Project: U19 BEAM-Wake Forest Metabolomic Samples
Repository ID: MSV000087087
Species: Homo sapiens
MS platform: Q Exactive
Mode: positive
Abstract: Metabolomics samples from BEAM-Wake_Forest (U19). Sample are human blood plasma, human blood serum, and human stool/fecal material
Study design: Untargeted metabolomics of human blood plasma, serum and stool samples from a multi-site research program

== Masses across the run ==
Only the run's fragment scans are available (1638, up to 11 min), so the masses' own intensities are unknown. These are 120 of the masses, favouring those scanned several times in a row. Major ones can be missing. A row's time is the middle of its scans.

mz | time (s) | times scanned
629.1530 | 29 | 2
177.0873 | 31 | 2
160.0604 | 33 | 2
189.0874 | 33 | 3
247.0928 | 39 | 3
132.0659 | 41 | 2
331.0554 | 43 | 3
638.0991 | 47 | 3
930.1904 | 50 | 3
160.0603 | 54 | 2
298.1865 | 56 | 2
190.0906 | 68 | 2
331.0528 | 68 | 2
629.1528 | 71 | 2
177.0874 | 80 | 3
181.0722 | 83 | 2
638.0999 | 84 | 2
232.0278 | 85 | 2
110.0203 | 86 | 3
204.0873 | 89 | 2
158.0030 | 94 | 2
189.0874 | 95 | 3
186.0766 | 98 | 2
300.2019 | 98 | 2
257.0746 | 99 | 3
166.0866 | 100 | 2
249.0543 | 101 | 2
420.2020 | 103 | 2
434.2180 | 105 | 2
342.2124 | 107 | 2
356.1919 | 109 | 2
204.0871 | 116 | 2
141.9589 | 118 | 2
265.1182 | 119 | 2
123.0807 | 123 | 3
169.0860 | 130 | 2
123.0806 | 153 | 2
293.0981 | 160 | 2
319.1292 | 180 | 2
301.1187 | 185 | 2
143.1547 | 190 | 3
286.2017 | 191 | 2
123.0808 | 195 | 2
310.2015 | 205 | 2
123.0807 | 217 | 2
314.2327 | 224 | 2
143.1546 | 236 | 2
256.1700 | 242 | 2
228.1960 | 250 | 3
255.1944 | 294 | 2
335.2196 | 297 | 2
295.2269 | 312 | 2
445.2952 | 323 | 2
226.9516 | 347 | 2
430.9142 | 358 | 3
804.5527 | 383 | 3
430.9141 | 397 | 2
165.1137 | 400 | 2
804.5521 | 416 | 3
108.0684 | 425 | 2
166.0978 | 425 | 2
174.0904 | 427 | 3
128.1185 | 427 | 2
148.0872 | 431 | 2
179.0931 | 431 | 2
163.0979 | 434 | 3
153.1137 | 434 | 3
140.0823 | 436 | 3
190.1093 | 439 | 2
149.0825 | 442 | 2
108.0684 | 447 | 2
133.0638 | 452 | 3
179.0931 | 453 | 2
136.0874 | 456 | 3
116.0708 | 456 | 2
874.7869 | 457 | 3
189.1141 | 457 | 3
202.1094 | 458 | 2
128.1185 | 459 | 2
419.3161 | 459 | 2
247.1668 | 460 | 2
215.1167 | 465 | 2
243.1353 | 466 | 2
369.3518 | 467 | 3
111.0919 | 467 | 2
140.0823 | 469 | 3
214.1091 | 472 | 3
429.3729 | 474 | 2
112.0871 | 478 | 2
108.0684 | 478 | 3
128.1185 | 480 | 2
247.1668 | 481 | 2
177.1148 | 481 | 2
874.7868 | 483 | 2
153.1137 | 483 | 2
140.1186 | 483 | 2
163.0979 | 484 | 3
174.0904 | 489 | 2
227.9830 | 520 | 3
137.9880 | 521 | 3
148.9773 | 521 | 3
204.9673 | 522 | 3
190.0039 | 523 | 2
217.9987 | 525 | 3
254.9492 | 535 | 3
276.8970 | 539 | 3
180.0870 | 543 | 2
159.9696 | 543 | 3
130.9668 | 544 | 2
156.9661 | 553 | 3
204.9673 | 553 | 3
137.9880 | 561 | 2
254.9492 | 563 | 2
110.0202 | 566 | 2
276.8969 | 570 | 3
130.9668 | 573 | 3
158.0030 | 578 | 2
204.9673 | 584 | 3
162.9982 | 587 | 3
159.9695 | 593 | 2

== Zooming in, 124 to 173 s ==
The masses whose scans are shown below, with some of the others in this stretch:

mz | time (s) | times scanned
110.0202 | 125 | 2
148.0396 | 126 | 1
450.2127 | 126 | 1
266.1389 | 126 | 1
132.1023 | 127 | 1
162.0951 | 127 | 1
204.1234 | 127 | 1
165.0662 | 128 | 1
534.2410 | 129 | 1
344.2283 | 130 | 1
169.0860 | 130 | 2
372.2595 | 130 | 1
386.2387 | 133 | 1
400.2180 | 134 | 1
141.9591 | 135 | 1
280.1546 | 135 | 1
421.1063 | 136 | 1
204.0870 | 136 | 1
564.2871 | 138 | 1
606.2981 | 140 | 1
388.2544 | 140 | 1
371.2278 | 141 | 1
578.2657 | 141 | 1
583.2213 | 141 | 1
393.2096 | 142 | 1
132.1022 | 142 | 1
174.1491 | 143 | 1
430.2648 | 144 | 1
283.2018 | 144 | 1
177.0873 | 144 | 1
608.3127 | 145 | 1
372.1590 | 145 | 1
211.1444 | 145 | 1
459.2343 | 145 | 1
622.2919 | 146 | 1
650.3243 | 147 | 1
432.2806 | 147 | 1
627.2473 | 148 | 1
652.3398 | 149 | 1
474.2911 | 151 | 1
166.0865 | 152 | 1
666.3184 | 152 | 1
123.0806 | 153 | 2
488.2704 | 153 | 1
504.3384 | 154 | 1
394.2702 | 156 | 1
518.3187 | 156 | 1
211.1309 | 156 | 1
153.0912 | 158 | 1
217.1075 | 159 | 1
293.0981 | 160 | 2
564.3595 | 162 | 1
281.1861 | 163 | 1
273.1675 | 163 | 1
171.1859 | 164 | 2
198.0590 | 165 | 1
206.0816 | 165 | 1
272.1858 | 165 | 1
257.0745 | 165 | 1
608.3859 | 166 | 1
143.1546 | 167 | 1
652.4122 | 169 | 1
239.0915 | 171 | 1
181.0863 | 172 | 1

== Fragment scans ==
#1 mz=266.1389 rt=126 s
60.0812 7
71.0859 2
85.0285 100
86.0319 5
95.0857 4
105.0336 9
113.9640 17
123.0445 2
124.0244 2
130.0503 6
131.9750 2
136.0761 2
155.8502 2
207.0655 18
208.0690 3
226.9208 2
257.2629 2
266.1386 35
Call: Ion formula C14H20NO4+; adduct and structure open. (p = 1.00).
Peaks: 266.1386 = C14H20NO4+ (precursor) | 207.0655 = C11H11O4+ loss of C3H9N | 130.0503 = C5H8NO3+ loss of C9H12O | 105.0336 = C7H5O+ loss of C7H15NO3 | 85.0285 = C4H5O2+ loss of C10H15NO2 | 60.0812 = C3H10N+

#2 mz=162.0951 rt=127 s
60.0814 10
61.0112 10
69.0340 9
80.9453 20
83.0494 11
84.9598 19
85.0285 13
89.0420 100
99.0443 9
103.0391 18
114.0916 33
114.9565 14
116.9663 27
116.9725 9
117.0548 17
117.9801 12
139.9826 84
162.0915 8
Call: Precursor loses CH4S to 114.0916. Fragments with one fitting formula: 114.0916 C6H12NO+, 60.0814 C3H10N+.

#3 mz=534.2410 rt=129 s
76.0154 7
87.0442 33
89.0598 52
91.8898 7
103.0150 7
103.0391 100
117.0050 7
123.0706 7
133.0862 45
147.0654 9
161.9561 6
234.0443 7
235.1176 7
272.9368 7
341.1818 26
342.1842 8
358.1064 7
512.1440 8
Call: Likely formula C20H36O15 ([M+NH4]+, ion C20H40NO15+). (p = 0.92). Class: Organooxygen compounds.
Peaks: 341.1818 = C14H29O9+ loss of C6H11NO6 | 235.1176 = C10H19O6+ | 147.0654 = C6H11O4+ | 133.0862 = C6H13O3+ | 103.0391 = C4H7O3+ | 89.0598 = C4H9O2+ | 87.0442 = C4H7O2+
Candidates for C20H36O15 [M+NH4]+, with the chance of each: O=C(COCCOCCOCCOCCOCCOCCO)OC1OC(C(=O)O)C(O)C(O)C1O (in silico) 15% | something else 85%

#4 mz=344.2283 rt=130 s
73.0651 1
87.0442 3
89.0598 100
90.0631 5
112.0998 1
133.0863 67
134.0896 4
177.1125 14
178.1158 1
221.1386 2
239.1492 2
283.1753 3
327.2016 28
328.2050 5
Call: heptaethylene glycol, OCCOCCOCCOCCOCCOCCOCCO or a close isomer (C14H30O8, [M+NH4]+). (p = 0.98).
Peaks: 327.2016 = C14H31O8+ loss of NH3 | 177.1125 = C8H17O4+ | 133.0863 = C6H13O3+ | 89.0598 = C4H9O2+
Candidates for C14H30O8 [M+NH4]+, with the chance of each: heptaethylene glycol, OCCOCCOCCOCCOCCOCCOCCO 48% | something else 52%

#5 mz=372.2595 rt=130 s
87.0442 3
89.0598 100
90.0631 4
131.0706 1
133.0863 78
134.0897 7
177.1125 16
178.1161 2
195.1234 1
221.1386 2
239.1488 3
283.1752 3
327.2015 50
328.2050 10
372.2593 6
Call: Likely formula C16H34O8 ([M+NH4]+, ion C16H38NO8+). (p = 0.94). Class: Organooxygen compounds.
Peaks: 372.2593 = C16H38NO8+ (precursor) | 327.2015 = C14H31O8+ loss of C2H7N | 177.1125 = C8H17O4+ | 133.0863 = C6H13O3+ | 89.0598 = C4H9O2+
Candidates for C16H34O8 [M+NH4]+, with the chance of each: CCOCCOCCOCCOCCOCCOCCOCCO 20% | something else 80%

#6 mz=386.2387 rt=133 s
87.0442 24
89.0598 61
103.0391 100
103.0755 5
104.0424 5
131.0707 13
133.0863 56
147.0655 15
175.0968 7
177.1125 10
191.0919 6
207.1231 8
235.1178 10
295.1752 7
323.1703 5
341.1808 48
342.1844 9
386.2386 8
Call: Likely formula C16H32O9 ([M+NH4]+, ion C16H36NO9+). (p = 0.97).
Peaks: 386.2386 = C16H36NO9+ (precursor) | 341.1808 = C14H29O9+ loss of C2H7N | 323.1703 = C14H27O8+ | 295.1752 = C13H27O7+ loss of C3H9NO2 | 207.1231 = C9H19O5+ loss of C7H17NO4 | 191.0919 = C8H15O5+ | 177.1125 = C8H17O4+ | 175.0968 = C8H15O4+ | 147.0655 = C6H11O4+ | 133.0863 = C6H13O3+ | 131.0707 = C6H11O3+ | 103.0755 = C5H11O2+ | 103.0391 = C4H7O3+ | 89.0598 = C4H9O2+ | 87.0442 = C4H7O2+
Candidates for C16H32O9 [M+NH4]+, with the chance of each: CCOC(=O)COCCOCCOCCOCCOCCOCCO 14% | something else 86%

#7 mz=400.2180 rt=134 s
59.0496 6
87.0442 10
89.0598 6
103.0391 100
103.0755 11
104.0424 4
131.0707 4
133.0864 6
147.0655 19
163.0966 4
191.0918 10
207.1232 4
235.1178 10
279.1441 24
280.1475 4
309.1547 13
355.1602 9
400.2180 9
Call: Likely formula C16H30O10 ([M+NH4]+, ion C16H34NO10+). (p = 0.92). Class: Carboxylic acids and derivatives.
Peaks: 400.2180 = C16H34NO10+ (precursor) | 355.1602 = C14H27O10+ loss of C2H7N | 309.1547 = C13H25O8+ loss of C3H9NO2 | 279.1441 = C12H23O7+ loss of C4H11NO3 | 235.1178 = C10H19O6+ loss of C6H15NO4 | 191.0918 = C8H15O5+ | 147.0655 = C6H11O4+ | 133.0864 = C6H13O3+ | 131.0707 = C6H11O3+ | 103.0755 = C5H11O2+ | 103.0391 = C4H7O3+ | 89.0598 = C4H9O2+ | 87.0442 = C4H7O2+ | 59.0496 = C3H7O+
Candidates for C16H30O10 [M+NH4]+, with the chance of each: COC(=O)CCOCCOCCOCCOCCOCCOCC(=O)O 14% | CCOC(=O)COCCOCCOCCOCCOCCOCC(=O)O (in silico) 11% | something else 75%

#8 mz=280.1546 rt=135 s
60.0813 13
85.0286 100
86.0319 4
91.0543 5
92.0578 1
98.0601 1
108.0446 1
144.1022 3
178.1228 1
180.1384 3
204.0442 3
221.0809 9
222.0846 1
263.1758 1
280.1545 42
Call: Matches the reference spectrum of Phenylacetyl-carnitine. Formula C15H22NO4, ion [M]+, structure C[N+](C)(C)CC(CC(=O)O)OC(=O)Cc1ccccc1.
Peaks: 280.1545 = C15H22NO4+ (precursor) | 221.0809 = C12H13O4+ (*CC(CC(=O)O)OC(=O)Cc1ccccc1) | 144.1022 = C7H14NO2+ loss of C8H8O2 | 91.0543 = C7H7+ benzyl/tropylium | 85.0286 = C4H5O2+ acylcarnitine marker | 60.0813 = C3H10N+ protonated trimethylamine

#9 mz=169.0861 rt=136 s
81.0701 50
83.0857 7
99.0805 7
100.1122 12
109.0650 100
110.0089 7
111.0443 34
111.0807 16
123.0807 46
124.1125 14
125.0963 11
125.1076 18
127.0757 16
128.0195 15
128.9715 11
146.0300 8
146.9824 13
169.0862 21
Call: Likely formula C9H12O3 ([M+H]+, ion C9H13O3+). (p = 0.93).
Peaks: 169.0862 = C9H13O3+ (precursor) | 127.0757 = C7H11O2+ loss of C2H2O | 125.0963 = C8H13O+ loss of CO2 | 123.0807 = C8H11O+ loss of CH2O2 | 111.0807 = C7H11O+ loss of C2H2O2 | 111.0443 = C6H7O2+ loss of C3H6O | 109.0650 = C7H9O+ loss of C2H4O2 | 99.0805 = C6H11O+ loss of C3H2O2 | 83.0857 = C6H11+ loss of C3H2O3 | 81.0701 = C6H9+ loss of C3H4O3
Candidates for C9H12O3 [M+H]+, with the chance of each: 3,5-dimethyl-5-(2-oxopropyl)furan-2-one, CC(=O)CC1(C)C=C(C)C(=O)O1 10% | 3-methyl-2-(3-oxobutyl)-2H-furan-5-one, CC(=O)CCC1OC(=O)C=C1C 9% | CC(=O)CCC1=C(C)COC1=O (in silico) 6% | something else 75%

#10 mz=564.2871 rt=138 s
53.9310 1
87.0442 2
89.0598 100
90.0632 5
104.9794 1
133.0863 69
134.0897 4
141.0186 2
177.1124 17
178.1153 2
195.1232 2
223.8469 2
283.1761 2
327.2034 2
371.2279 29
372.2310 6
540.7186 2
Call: Likely formula C22H42O15 ([M+NH4]+, ion C22H46NO15+). (p = 0.99).
Peaks: 371.2279 = C16H35O9+ loss of C6H11NO6 | 177.1124 = C8H17O4+ | 133.0863 = C6H13O3+ | 89.0598 = C4H9O2+
Candidates for C22H42O15 [M+NH4]+, with the chance of each: O=C(O)C1OC(OCCOCCOCCOCCOCCOCCOCCOCCO)C(O)C(O)C1O (in silico) 16% | something else 84%

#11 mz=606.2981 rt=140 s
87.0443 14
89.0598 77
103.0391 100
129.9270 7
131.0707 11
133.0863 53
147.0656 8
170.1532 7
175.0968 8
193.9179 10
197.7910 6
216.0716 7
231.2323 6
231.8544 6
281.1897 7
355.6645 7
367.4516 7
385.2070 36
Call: Likely formula C24H44O16 ([M+NH4]+, ion C24H48NO16+). A better scan would help confirm this. (p = 0.74).
Peaks: 385.2070 = C16H33O10+ | 281.1897 = C20H25O+ | 231.2323 = C14H31O2+ | 216.0716 = C5H14NO8+ | 175.0968 = C8H15O4+ | 170.1532 = C10H20NO+ | 147.0656 = C6H11O4+ | 133.0863 = C6H13O3+ | 131.0707 = C6H11O3+ | 103.0391 = C4H7O3+ | 89.0598 = C4H9O2+ | 87.0443 = C4H7O2+
Candidates for C24H44O16 [M+NH4]+, with the chance of each: COCC1OC(OC2C(COC)OC(OC3C(COC)OC(O)C(OC)C3O)C(OC)C2O)C(OC)C(O)C1O 31% | COC1C(O)OC(CO)C(OC2OC(CO)C(OC3OC(CO)C(O)C(OC)C3OC)C(OC)C2OC)C1OC 5% | COCC1OC(OC2C(COC)OC(OC3C(COC)OC(O)C(O)C3OC)C(O)C2OC)C(O)C(OC)C1O 5% | something else 59%

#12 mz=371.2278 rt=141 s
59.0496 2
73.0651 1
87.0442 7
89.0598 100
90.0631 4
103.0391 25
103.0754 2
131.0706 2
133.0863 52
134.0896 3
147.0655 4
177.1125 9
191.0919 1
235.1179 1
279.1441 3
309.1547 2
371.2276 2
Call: Ion formula C16H35O9+; adduct and structure open. (p = 0.99). Class: Organooxygen compounds.
Peaks: 371.2276 = C16H35O9+ (precursor) | 177.1125 = C8H17O4+ loss of C8H18O5 | 133.0863 = C6H13O3+ | 103.0391 = C4H7O3+ | 89.0598 = C4H9O2+ | 87.0442 = C4H7O2+

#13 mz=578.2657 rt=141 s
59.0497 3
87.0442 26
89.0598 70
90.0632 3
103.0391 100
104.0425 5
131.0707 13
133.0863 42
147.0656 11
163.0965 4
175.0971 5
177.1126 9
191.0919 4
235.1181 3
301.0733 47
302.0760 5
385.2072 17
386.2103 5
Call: Ion formula C22H44NO16+; adduct and structure open. (p = 0.99). Class: Organooxygen compounds.
Peaks: 385.2072 = C16H33O10+ loss of C6H11NO6 | 301.0733 = C19H11NO3+• | 177.1126 = C8H17O4+ | 175.0971 = C8H15O4+ | 163.0965 = C7H15O4+ | 147.0656 = C6H11O4+ | 133.0863 = C6H13O3+ | 131.0707 = C6H11O3+ | 103.0391 = C4H7O3+ | 89.0598 = C4H9O2+ | 87.0442 = C4H7O2+

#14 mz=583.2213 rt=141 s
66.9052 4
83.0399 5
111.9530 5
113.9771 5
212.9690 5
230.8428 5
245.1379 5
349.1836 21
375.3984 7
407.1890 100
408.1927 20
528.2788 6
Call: Likely formula C22H40O16 ([M+Na]+, ion C22H40NaO16+). (p = 0.92). Class: Organooxygen compounds. This ion alone may not settle the call.
Peaks: 407.1890 = C16H32NaO10+ loss of C6H8O6 | 349.1836 = C14H30NaO8+ | 245.1379 = C12H21O5+

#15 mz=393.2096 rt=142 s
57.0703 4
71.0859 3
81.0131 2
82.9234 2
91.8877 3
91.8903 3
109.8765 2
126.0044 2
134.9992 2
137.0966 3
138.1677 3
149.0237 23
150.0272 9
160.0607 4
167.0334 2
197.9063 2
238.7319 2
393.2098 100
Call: [M+Na]+ of C16H34O9, probably Octaethylene glycol, OCCOCCOCCOCCOCCOCCOCCOCCO. This ion alone may not settle the call. (p = 0.85).
Peaks: 393.2098 = C16H34NaO9+ (precursor) | 167.0334 = C8H7O4+ | 149.0237 = C8H5O3+ | 137.0966 = C9H13O+ | 71.0859 = C5H11+ | 57.0703 = C4H9+

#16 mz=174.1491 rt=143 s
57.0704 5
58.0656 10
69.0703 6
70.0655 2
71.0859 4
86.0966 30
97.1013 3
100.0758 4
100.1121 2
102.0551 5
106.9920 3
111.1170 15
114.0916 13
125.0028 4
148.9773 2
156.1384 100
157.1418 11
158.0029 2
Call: Likely formula C9H19NO2 ([M+H]+, ion C9H20NO2+). (p = 0.86).
Peaks: 156.1384 = C9H18NO+ loss of H2O | 114.0916 = C6H12NO+ loss of C3H8O | 111.1170 = C8H15+ loss of CH5NO2 | 102.0551 = C4H8NO2+ loss of C5H12 | 100.0758 = C5H10NO+ loss of C4H10O | 86.0966 = C5H12N+ loss of C4H8O2 | 69.0703 = C5H9+ loss of C4H11NO2 | 58.0656 = C3H8N+ loss of C6H12O2 | 57.0704 = C4H9+ loss of C5H11NO2

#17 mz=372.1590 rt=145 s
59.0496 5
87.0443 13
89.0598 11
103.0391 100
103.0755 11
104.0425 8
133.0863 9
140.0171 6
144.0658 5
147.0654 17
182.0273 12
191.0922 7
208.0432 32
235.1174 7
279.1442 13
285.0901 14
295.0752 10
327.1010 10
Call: Ion formula probably C16H26N3O5S+. (p = 0.54).
Peaks: 327.1010 = C14H19N2O5S+ loss of C2H7N | 295.0752 = C13H15N2O4S+ | 285.0901 = C12H17N2O4S+ loss of C4H9NO | 208.0432 = C10H10NO2S+ loss of C6H16N2O3 | 191.0922 = C8H15O5+ loss of C8H11N3S | 182.0273 = C8H8NO2S+ loss of C8H18N2O3 | 147.0654 = C6H11O4+ | 144.0658 = C6H10NO3+ | 140.0171 = C6H6NOS+ | 133.0863 = C6H13O3+ | 103.0755 = C5H11O2+ | 103.0391 = C4H7O3+ | 89.0598 = C4H9O2+ | 87.0443 = C4H7O2+ | 59.0496 = C3H7O+

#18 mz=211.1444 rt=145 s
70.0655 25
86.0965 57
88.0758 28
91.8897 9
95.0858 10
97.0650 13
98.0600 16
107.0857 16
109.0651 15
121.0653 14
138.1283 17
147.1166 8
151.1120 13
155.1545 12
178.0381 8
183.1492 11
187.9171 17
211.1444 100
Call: Likely formula C11H18N2O2 ([M+H]+, ion C11H19N2O2+). (p = 0.98). Class: Carboxylic acids and derivatives.
Peaks: 211.1444 = C11H19N2O2+ (precursor) | 183.1492 = C10H19N2O+ loss of CO | 155.1545 = C9H19N2+ loss of C2O2 | 151.1120 = C10H15O+ loss of CH4N2O | 138.1283 = C9H16N+ loss of C2H3NO2 | 121.0653 = C8H9O+ loss of C3H10N2O | 109.0651 = C7H9O+ loss of C4H10N2O | 107.0857 = C8H11+ loss of C3H8N2O2 | 98.0600 = C5H8NO+ loss of C6H11NO | 97.0650 = C6H9O+ loss of C5H10N2O | 95.0858 = C7H11+ loss of C4H8N2O2 | 88.0758 = C4H10NO+ loss of C7H9NO | 86.0965 = C5H12N+ loss of C6H7NO2 | 70.0655 = C4H8N+ loss of C7H11NO2
Candidates for C11H18N2O2 [M+H]+, with the chance of each: Cyclo(proline-leucine), CC(C)CC1NC(=O)C2CCCN2C1=O 44% | CC(C)CC1C(=O)NC2CCCN2C1=O 4% | something else 52%

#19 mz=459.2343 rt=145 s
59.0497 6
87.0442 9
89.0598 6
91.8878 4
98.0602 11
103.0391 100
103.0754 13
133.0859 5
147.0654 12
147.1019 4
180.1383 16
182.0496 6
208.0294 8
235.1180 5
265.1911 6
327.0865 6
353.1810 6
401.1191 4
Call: Ranked ion formulas (unconfirmed): C21H35N2O9+, score 0.54. Under C21H35N2O9+: fragments: 353.1810 C15H29O9+, 265.1911 C15H25N2O2+, 235.1180 C10H19O6+, 180.1383 C11H18NO+, 147.0654 C6H11O4+, 133.0859 C6H13O3+, 103.0754 C5H11O2+, 103.0391 C4H7O3+, 98.0602 C5H8NO+, 89.0598 C4H9O2+, 87.0442 C4H7O2+, 59.0497 C3H7O+.

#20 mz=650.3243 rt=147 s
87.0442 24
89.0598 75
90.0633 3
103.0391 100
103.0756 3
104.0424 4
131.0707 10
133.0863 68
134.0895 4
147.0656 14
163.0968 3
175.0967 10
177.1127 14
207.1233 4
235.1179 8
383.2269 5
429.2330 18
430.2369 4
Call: Ion formula probably C26H52NO17+. (p = 0.51).
Peaks: 429.2330 = C18H37O11+ | 235.1179 = C10H19O6+ | 207.1233 = C9H19O5+ | 177.1127 = C8H17O4+ | 175.0967 = C8H15O4+ | 147.0656 = C6H11O4+ | 133.0863 = C6H13O3+ | 131.0707 = C6H11O3+ | 103.0391 = C4H7O3+ | 89.0598 = C4H9O2+ | 87.0442 = C4H7O2+

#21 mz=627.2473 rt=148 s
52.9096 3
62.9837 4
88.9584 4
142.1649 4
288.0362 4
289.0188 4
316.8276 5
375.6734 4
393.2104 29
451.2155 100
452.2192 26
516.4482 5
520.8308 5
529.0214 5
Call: Likely formula C24H44O17 ([M+Na]+, ion C24H44NaO17+). (p = 0.89). Class: Organooxygen compounds. This ion alone may not settle the call.
Peaks: 451.2155 = C18H36NaO11+ loss of C6H8O6 | 393.2104 = C16H34NaO9+ | 289.0188 = C10H9O10+

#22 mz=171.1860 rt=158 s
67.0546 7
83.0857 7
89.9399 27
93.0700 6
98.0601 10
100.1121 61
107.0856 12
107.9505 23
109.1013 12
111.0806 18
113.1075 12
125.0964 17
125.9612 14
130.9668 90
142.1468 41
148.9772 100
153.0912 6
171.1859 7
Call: Ion formula C10H23N2+; adduct and structure open. A better scan would help confirm this. Much of the strong signal is not assigned to this ion.

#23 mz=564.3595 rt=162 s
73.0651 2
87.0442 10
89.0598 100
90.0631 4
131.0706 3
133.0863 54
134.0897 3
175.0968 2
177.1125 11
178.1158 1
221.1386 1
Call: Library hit: dodecaethylene glycol; C24H50O13; [M+NH4]+; C(COCCOCCOCCOCCO)OCCOCCOCCOCCOCCOCCOCCO. Class: Organic oxygen compounds > Organooxygen compounds.
Peaks: 221.1386 = C10H21O5+ (*CCOCCOCCOCCOCCO) | 177.1125 = C8H17O4+ (*CCOCCOCCOCCO) | 175.0968 = C8H15O4+ | 133.0863 = C6H13O3+ (*CCOCCOCCO) | 131.0706 = C6H11O3+ | 89.0598 = C4H9O2+ (*CCOCCO) | 87.0442 = C4H7O2+ | 73.0651 = C4H9O+

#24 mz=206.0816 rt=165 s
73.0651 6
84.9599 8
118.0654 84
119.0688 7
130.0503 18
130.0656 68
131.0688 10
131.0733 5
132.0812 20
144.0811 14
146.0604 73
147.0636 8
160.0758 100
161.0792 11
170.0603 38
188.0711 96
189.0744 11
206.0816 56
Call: Level 2: Indolelactic acid | C11H11NO3 | [M+H]+ | OC(Cc1c[nH]c2ccccc12)C(=O)O A positional isomer or stereoisomer could give the same spectrum.
Peaks: 206.0816 = C11H12NO3+ (precursor) | 188.0711 = C11H10NO2+ loss of H2O | 170.0603 = C11H8NO+ loss of 2 H2O | 160.0758 = C10H10NO+ loss of CH2O2 | 146.0604 = C9H8NO+ loss of C2H4O2 | 144.0811 = C10H10N+ loss of CH2O3 | 132.0812 = C9H10N+ (*Cc1c[nH]c2ccccc12) | 130.0656 = C9H8N+ indolylmethyl (quinolinium) | 118.0654 = C8H8N+ (*c1c[nH]c2ccccc12)

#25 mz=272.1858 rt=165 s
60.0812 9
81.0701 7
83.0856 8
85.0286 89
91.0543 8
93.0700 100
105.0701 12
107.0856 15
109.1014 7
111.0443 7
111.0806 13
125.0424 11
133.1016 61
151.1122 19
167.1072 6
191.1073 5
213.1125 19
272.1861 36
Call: Lipid: CAR 7:1 (C14H25NO4, [M+H]+).
Peaks: 272.1861 = C14H26NO4+ (precursor) | 213.1125 = C11H17O4+ loss of C3H9N | 191.1073 = C12H15O2+ | 167.1072 = C10H15O2+ loss of C4H11NO2 | 151.1122 = C10H15O+ loss of C4H11NO3 | 133.1016 = C10H13+ | 111.0806 = C7H11O+ loss of C7H15NO3 | 111.0443 = C6H7O2+ loss of C8H19NO2 | 109.1014 = C8H13+ loss of C6H13NO4 | 107.0856 = C8H11+ loss of C6H15NO4 | 105.0701 = C8H9+ | 93.0700 = C7H9+ loss of C7H17NO4 | 91.0543 = C7H7+ | 85.0286 = C4H5O2+ loss of C10H21NO2 | 83.0856 = C6H11+ loss of C8H15NO4 | 81.0701 = C6H9+ loss of C8H17NO4 | 60.0812 = C3H10N+

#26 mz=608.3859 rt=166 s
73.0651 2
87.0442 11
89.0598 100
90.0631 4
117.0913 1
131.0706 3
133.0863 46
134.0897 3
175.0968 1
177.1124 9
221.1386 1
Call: Level 3: C26H54O14 | [M+NH4]+ | HO-PEG13-OH or isomer | OCCOCCOCCOCCOCCOCCOCCOCCOCCOCCOCCOCCOCCO.
Peaks: 221.1386 = C10H21O5+ | 177.1124 = C8H17O4+ | 133.0863 = C6H13O3+ | 117.0913 = C6H13O2+ | 89.0598 = C4H9O2+ | 87.0442 = C4H7O2+ | 73.0651 = C4H9O+

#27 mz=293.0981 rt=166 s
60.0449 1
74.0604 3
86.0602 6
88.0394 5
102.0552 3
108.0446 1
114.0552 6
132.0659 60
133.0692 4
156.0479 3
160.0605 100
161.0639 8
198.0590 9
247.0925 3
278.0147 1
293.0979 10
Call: [M+H]+ of EDTA (C10H16N2O8); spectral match. O=C(O)CN(CCN(CC(=O)O)CC(=O)O)CC(=O)O Stereochemistry is not determined.
Peaks: 293.0979 = C10H17N2O8+ (precursor) | 247.0925 = C9H15N2O6+ loss of CH2O2 | 160.0605 = C6H10NO4+ (*CCN(CC(=O)O)CC(=O)O) | 132.0659 = C5H10NO3+ loss of C5H7NO5 | 114.0552 = C5H8NO2+ loss of C5H9NO6 | 102.0552 = C4H8NO2+ loss of C6H9NO6 | 88.0394 = C3H6NO2+ | 86.0602 = C4H8NO+ | 74.0604 = C3H8NO+ | 60.0449 = C2H6NO+

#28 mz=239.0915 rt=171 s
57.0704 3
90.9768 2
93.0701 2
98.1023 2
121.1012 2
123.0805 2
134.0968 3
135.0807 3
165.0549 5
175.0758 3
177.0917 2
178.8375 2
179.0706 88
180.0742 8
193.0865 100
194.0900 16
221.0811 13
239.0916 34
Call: Likely formula C12H14O5 ([M+H]+, ion C12H15O5+). (p = 0.98).
Peaks: 239.0916 = C12H15O5+ (precursor) | 221.0811 = C12H13O4+ loss of H2O | 193.0865 = C11H13O3+ loss of CH2O2 | 179.0706 = C10H11O3+ loss of C2H4O2 | 165.0549 = C9H9O3+ loss of C3H6O2
Candidates for C12H14O5 [M+H]+, with the chance of each: 3-carboxy-4-methyl-5-propylene-2-furanpropanoic acid, CC=Cc1oc(CCC(=O)O)c(C(=O)O)c1C 35% | 3,4-dimethyl-5-carboxyethyl-2-furanacrylic acid, Cc1c(C=CC(=O)O)oc(CCC(=O)O)c1C 14% | CC1=CC(=O)C(CC(=O)O)(CC(=O)O)C(C)=C1 4% | CC1=CC=C(C)C(CC(=O)O)(CC(=O)O)C1=O 3% | something else 44%

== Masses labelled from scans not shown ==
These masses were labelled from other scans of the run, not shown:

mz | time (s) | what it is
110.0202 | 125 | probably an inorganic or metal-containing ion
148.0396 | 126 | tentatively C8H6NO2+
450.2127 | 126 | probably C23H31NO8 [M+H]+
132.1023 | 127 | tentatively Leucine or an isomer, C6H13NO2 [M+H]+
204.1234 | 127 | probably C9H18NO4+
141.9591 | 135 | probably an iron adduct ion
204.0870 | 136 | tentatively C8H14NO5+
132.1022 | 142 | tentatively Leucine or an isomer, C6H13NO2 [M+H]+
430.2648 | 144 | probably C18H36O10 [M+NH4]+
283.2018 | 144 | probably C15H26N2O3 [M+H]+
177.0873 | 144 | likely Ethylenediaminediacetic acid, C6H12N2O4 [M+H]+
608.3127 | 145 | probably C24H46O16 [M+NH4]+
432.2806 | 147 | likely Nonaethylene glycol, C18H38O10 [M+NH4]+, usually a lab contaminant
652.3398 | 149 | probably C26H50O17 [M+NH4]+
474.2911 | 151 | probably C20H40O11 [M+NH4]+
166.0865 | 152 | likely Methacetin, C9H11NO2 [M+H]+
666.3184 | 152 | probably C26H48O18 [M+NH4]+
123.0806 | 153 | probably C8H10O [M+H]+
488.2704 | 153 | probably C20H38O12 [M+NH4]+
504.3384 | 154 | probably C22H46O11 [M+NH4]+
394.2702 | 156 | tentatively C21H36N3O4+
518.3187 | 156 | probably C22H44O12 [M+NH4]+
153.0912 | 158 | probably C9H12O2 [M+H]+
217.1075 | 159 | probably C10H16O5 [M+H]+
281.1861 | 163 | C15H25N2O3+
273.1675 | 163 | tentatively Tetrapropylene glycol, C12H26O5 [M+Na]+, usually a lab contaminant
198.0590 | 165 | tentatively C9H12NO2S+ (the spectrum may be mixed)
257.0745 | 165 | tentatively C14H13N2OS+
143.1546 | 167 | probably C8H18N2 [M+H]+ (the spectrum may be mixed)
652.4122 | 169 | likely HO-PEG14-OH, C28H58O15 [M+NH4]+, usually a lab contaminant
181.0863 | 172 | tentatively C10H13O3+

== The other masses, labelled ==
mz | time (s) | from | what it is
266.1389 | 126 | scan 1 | C14H20NO4+
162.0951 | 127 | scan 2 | unknown
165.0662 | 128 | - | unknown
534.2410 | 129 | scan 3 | probably C20H36O15 [M+NH4]+
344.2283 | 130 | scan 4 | heptaethylene glycol or an isomer, C14H30O8 [M+NH4]+, usually a lab contaminant
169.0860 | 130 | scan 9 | probably C9H12O3 [M+H]+
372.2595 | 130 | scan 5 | probably C16H34O8 [M+NH4]+
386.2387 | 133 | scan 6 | probably C16H32O9 [M+NH4]+
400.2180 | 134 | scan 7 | probably C16H30O10 [M+NH4]+
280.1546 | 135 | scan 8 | putatively Phenylacetyl-carnitine, C15H22NO4 [M]+
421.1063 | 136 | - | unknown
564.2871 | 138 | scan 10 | probably C22H42O15 [M+NH4]+
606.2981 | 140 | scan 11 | probably C24H44O16 [M+NH4]+
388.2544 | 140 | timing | probably [M+NH4]+ of the molecule that gives 393.2096 (likely Octaethylene glycol), usually a lab contaminant
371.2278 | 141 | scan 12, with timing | probably [M+H]+ of the molecule that gives 393.2096 (likely Octaethylene glycol), usually a lab contaminant
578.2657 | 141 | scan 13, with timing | probably [M+NH4]+ of the molecule that gives 583.2213 (C22H40O16)
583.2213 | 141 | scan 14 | probably C22H40O16 [M+Na]+
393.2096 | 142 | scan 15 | likely Octaethylene glycol, C16H34O9 [M+Na]+, usually a lab contaminant
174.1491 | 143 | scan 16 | probably C9H19NO2 [M+H]+
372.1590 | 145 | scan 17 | tentatively C16H26N3O5S+
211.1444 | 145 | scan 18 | probably C11H18N2O2 [M+H]+
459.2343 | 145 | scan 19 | unknown
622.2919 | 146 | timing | probably [M+NH4]+ of the molecule that gives 627.2473 (C24H44O17)
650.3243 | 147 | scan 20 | tentatively C26H52NO17+
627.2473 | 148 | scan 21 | probably C24H44O17 [M+Na]+
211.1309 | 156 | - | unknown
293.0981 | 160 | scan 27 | putatively EDTA, C10H16N2O8 [M+H]+, usually a lab contaminant
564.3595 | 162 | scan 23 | putatively dodecaethylene glycol, C24H50O13 [M+NH4]+, usually a lab contaminant
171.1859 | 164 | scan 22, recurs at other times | probably C10H23N2+ (the spectrum may be mixed) (perhaps background, or a peak's tail)
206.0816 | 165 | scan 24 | putatively Indolelactic acid, C11H11NO3 [M+H]+
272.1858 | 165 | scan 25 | CAR 7:1, C14H25NO4 [M+H]+
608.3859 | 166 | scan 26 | tentatively HO-PEG13-OH or an isomer, C26H54O14 [M+NH4]+, usually a lab contaminant
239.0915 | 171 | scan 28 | probably C12H14O5 [M+H]+

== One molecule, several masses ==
- At 141 s, 2 masses probably come from one molecule, C22H40O16: 583.2213 [M+Na]+ and 578.2657 [M+NH4]+.
- At 142 s, 3 masses probably come from one molecule, likely Octaethylene glycol (C16H34O9), usually a lab contaminant: 393.2096 [M+Na]+, 371.2278 [M+H]+ and 388.2544 [M+NH4]+.
- At 148 s, 2 masses probably come from one molecule, C24H44O17: 627.2473 [M+Na]+ and 622.2919 [M+NH4]+.